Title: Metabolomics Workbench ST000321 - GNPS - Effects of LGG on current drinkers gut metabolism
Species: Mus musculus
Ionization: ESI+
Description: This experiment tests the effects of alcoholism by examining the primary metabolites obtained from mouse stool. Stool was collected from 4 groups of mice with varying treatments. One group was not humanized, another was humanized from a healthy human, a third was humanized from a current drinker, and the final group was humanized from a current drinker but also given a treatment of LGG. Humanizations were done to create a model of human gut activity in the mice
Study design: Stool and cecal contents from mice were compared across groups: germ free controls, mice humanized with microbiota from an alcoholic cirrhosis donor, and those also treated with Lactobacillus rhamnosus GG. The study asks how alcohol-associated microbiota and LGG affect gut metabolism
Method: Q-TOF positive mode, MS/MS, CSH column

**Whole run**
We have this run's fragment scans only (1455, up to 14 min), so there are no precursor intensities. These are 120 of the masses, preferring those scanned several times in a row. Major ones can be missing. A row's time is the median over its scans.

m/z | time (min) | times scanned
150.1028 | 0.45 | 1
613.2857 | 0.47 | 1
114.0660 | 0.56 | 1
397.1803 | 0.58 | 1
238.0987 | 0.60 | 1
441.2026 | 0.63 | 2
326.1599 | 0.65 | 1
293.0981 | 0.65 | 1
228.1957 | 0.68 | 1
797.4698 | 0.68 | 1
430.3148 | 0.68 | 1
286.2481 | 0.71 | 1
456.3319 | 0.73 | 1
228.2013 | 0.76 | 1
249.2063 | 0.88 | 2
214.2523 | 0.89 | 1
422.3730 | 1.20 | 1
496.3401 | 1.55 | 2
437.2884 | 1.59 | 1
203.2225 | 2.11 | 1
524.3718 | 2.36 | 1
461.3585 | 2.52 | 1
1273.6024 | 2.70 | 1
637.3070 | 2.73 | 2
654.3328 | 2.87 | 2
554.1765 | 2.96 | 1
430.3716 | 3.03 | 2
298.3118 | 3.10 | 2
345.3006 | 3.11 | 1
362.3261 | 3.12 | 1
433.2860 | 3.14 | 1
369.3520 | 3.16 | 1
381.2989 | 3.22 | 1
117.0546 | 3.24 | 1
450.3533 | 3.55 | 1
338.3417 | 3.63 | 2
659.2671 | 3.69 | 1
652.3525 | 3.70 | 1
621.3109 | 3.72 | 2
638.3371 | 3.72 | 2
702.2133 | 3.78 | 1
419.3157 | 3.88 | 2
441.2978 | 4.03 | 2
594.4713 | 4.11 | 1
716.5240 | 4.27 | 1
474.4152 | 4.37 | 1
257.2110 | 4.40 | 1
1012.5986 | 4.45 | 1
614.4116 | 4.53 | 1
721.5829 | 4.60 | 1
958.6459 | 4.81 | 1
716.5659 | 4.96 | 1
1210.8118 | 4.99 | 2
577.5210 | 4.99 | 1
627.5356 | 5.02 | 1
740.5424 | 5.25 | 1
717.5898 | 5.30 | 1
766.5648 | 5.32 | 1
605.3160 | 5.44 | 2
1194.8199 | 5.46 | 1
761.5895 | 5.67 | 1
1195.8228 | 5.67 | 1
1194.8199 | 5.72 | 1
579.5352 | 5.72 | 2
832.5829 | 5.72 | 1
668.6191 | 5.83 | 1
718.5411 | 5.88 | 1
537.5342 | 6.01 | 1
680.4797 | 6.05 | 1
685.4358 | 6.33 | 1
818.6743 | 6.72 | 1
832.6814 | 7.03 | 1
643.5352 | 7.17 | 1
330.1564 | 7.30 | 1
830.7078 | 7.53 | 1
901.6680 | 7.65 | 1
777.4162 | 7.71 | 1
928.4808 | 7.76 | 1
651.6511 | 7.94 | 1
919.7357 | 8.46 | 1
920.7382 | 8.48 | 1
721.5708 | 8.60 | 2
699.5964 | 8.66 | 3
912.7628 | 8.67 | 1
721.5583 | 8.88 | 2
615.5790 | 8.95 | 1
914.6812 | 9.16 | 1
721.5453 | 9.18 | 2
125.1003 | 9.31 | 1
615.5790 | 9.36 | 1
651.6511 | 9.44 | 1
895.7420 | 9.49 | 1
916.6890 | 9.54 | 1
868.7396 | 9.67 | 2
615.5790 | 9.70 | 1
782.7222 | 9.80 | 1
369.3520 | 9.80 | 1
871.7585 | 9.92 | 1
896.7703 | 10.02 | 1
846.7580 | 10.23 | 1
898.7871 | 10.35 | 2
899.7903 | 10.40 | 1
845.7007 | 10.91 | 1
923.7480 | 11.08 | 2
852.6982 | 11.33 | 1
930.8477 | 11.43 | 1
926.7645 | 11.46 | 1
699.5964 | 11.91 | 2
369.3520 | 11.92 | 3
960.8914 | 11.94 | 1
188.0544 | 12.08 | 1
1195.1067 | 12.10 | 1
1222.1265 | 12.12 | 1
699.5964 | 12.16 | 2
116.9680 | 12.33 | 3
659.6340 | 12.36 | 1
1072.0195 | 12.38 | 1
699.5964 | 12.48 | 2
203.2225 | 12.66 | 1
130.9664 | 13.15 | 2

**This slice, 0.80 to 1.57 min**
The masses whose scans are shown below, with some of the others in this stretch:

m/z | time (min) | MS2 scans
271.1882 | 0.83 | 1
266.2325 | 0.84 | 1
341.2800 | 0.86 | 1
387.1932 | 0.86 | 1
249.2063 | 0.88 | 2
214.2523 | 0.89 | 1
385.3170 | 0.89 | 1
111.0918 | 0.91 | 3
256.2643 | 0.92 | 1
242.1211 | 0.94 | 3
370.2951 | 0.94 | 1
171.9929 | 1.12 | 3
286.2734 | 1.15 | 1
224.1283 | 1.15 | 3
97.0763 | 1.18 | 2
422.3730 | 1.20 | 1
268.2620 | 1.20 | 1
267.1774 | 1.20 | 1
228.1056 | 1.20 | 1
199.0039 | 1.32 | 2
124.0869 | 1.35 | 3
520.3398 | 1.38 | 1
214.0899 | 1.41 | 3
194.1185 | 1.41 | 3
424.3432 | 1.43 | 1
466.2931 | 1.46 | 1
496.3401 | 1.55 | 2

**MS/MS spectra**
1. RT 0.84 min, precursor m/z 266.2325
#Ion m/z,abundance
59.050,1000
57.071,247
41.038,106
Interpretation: Best ion formula, uncertain: C13H32NO4+. Estimated probability 0.58.
Annotated peaks: 59.050: C3H7O+; 57.071: C4H9+; 41.038: C3H5+

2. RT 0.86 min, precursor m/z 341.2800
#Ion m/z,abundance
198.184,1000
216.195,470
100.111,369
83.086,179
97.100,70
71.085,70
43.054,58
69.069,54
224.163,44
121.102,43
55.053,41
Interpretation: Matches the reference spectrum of CUDA (internal standard). Formula C19H36N2O3, ion [M+H]+, structure O=C(O)CCCCCCCCCCCNC(=O)NC1CCCCC1. Chain, branch and double-bond positions are not determined.
Annotated peaks: 224.163: C13H22NO2+; 216.195: C12H26NO2+; 198.184: C12H24NO+; 100.111: C6H14N+; 71.085: C5H11+; 69.069: C5H9+; 55.053: C4H7+; 43.054: C3H7+

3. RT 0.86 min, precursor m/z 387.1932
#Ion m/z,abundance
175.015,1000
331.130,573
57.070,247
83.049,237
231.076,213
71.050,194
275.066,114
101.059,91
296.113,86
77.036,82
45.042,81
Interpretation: By mass alone: 101.059 C5H9O2+, 83.049 C5H7O+, 57.070 C4H9+. Ranked ion formulas (unconfirmed): C19H32O6P+ 0.20.

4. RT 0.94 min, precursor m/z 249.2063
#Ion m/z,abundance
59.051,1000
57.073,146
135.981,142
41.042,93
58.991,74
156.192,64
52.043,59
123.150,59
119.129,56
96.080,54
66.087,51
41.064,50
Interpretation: Best ion formula, uncertain: C13H29O4+. A better scan would help confirm this. Some main peaks are unassigned, so the spectrum may be mixed.

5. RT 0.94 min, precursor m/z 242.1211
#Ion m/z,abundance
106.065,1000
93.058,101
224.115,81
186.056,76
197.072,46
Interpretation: Likely formula C12H19NO2S ([M+H]+, ion C12H20NO2S+). A better scan would help confirm this. Estimated probability 0.90.
Annotated peaks: 106.065: C7H8N+

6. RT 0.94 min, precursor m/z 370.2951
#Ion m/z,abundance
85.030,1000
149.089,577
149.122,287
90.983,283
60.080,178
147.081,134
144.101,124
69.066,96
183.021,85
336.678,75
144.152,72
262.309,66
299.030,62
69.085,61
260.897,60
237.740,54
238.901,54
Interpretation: Best ion formula, uncertain: C21H40NO4+. Some main peaks are unassigned, so the spectrum may be mixed.

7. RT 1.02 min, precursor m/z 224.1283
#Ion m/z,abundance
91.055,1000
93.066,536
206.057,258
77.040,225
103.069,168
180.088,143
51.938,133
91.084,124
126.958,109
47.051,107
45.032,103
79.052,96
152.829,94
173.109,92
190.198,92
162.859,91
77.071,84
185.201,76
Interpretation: Best ion formula, uncertain: C12H18NO3+. Some main peaks are unassigned, so the spectrum may be mixed.

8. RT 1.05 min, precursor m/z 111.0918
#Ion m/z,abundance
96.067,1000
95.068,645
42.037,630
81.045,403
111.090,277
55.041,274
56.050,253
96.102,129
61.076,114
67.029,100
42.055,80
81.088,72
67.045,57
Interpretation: The ion is C6H11N2+. Estimated probability 1.00.
Ranked candidates: 1,2,3-trimethylimidazol-1-ium, Cc1n(C)cc[n+]1C as [M]+: 7%; 2-Ethyl-4-methyl-1H-imidazole, CCc1nc(C)c[nH]1 as [M+H]+: 7%; 1-Ethyl-3-methylimidazolium, CCn1cc[n+](C)c1 as [M]+: 4%; other: 82%
Annotated peaks: 111.090: C6H11N2+ (precursor); 81.045: C4H5N2+ (C2H6 lost); 67.029: C3H3N2+ (C3H8 lost); 61.076: C2H9N2+ (C4H2 lost); 56.050: C3H6N+ (C3H5N lost)

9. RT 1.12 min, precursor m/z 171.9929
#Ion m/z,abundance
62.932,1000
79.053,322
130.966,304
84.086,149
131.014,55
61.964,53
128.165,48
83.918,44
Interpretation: Likely inorganic or metal-containing ion. A better scan would help confirm this. Estimated probability 0.78.

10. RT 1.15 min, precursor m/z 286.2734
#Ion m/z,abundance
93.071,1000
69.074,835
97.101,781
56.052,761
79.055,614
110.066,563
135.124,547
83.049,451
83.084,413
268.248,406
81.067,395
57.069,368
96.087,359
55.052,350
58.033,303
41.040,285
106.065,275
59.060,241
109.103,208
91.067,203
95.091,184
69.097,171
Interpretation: The ion is C17H36NO2+. A better scan would help confirm this. Some main peaks are unassigned, so the spectrum may be mixed.

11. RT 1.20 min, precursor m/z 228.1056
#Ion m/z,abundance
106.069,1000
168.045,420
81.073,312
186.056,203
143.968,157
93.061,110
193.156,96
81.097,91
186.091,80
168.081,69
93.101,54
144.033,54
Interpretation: Best ion formula, uncertain: C11H18NO2S+. The call may need more than this one scan.

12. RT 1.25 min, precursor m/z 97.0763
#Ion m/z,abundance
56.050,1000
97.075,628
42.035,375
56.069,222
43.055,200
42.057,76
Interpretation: Best ion formula, uncertain: C5H9N2+. Estimated probability 0.67.
Annotated peaks: 97.075: C5H9N2+ (precursor); 56.050: C3H6N+ (C2H3N lost); 43.055: C3H7+ (C2H2N2 lost)

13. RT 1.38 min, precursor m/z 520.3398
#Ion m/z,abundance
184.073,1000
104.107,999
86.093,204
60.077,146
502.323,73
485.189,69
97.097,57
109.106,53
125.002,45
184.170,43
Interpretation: LPC 18:2, C26H50NO7P, [M+H]+; lysophosphatidylcholine by its class-specific fragments.
Annotated peaks: 184.073: C5H15NO4P+; 104.107: C5H14NO+

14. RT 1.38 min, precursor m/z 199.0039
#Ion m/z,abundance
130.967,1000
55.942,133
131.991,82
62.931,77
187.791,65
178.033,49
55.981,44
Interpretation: Likely inorganic or metal-containing ion. Estimated probability 0.65.

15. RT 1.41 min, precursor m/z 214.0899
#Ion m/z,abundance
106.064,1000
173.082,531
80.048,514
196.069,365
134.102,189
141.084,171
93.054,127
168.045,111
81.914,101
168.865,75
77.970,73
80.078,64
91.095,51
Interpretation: Best ion formula, uncertain: C10H16NO2S+. A better scan would help confirm this.

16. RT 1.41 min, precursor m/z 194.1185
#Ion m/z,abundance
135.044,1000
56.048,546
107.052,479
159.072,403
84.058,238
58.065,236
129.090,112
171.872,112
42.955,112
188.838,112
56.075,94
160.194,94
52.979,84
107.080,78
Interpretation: The ion is C11H16NO2+. A better scan would help confirm this.

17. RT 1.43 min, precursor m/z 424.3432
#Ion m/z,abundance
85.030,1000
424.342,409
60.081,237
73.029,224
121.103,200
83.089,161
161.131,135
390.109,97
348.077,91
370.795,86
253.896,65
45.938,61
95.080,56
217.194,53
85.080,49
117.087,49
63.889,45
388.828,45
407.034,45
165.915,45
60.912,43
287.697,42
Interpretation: Best ion formula, uncertain: C25H46NO4+. Some main peaks are unassigned, so the spectrum may be mixed.

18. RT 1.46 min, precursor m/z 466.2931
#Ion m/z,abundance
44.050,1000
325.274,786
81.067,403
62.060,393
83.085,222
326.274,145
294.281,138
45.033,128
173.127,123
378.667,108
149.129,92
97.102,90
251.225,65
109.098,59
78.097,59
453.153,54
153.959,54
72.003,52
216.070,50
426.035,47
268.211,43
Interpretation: Fragments are those of a lysophosphatidylethanolamine. Mass fits LPE 17:1, C22H44NO7P, as [M+H]+. Double-bond position and branching are not determined.
Annotated peaks: 83.085: C6H11+; 62.060: C2H8NO+; 45.033: C2H5O+; 44.050: C2H6N+

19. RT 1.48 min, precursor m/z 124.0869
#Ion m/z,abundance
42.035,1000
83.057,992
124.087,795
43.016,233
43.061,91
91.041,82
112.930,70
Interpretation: The ion is C6H10N3+. A better scan would help confirm this.

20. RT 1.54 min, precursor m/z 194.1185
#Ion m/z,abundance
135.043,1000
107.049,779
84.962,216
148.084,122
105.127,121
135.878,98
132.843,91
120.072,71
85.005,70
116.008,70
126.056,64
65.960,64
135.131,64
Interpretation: Best ion formula, uncertain: C11H16NO2+. The call may need more than this one scan. Estimated probability 0.55.
Annotated peaks: 135.043: C8H7O2+ (C3H9N lost); 107.049: C7H7O+ (C4H9NO lost)

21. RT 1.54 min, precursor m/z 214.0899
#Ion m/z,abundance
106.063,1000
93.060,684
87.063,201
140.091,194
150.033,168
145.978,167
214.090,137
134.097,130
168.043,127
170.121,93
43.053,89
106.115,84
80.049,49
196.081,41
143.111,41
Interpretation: The ion is C10H16NO2S+. A better scan would help confirm this. Some main peaks are unassigned, so the spectrum may be mixed.

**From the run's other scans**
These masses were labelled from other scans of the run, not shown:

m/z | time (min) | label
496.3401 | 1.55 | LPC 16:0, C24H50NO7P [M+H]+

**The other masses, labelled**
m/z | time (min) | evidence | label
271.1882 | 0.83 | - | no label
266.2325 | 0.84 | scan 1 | tentatively C13H32NO4+
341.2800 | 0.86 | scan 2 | putatively CUDA (internal standard) or an isomer, C19H36N2O3 [M+H]+, often an added standard
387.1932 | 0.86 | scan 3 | no label
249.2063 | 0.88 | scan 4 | tentatively C13H29O4+ (the spectrum may be mixed)
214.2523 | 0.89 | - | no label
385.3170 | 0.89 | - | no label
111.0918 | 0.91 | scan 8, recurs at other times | C6H11N2+ (perhaps background, or a peak's tail)
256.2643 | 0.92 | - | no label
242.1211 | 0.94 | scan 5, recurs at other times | probably C12H19NO2S [M+H]+ (perhaps background, or a peak's tail)
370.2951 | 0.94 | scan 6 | tentatively C21H40NO4+ (the spectrum may be mixed)
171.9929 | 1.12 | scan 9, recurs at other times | probably an inorganic or metal-containing ion (perhaps background, or a peak's tail)
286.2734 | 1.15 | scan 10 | probably C17H36NO2+ (the spectrum may be mixed)
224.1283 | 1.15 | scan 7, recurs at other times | tentatively C12H18NO3+ (the spectrum may be mixed) (perhaps background, or a peak's tail)
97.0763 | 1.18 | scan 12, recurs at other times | tentatively C5H9N2+ (perhaps background, or a peak's tail)
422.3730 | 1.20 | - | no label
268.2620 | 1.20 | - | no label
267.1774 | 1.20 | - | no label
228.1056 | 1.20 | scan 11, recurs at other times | tentatively C11H18NO2S+ (perhaps background, or a peak's tail)
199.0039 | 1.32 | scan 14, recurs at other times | probably an inorganic or metal-containing ion (perhaps background, or a peak's tail)
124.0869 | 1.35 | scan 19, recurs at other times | probably C6H10N3+ (perhaps background, or a peak's tail)
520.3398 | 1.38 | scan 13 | LPC 18:2, C26H50NO7P [M+H]+
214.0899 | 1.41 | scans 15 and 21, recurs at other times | tentatively C10H16NO2S+ (perhaps background, or a peak's tail)
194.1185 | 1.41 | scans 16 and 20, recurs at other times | probably C11H16NO2+ (perhaps background, or a peak's tail)
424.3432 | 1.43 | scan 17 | tentatively C25H46NO4+ (the spectrum may be mixed)
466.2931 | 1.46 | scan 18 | LPE 17:1, C22H44NO7P [M+H]+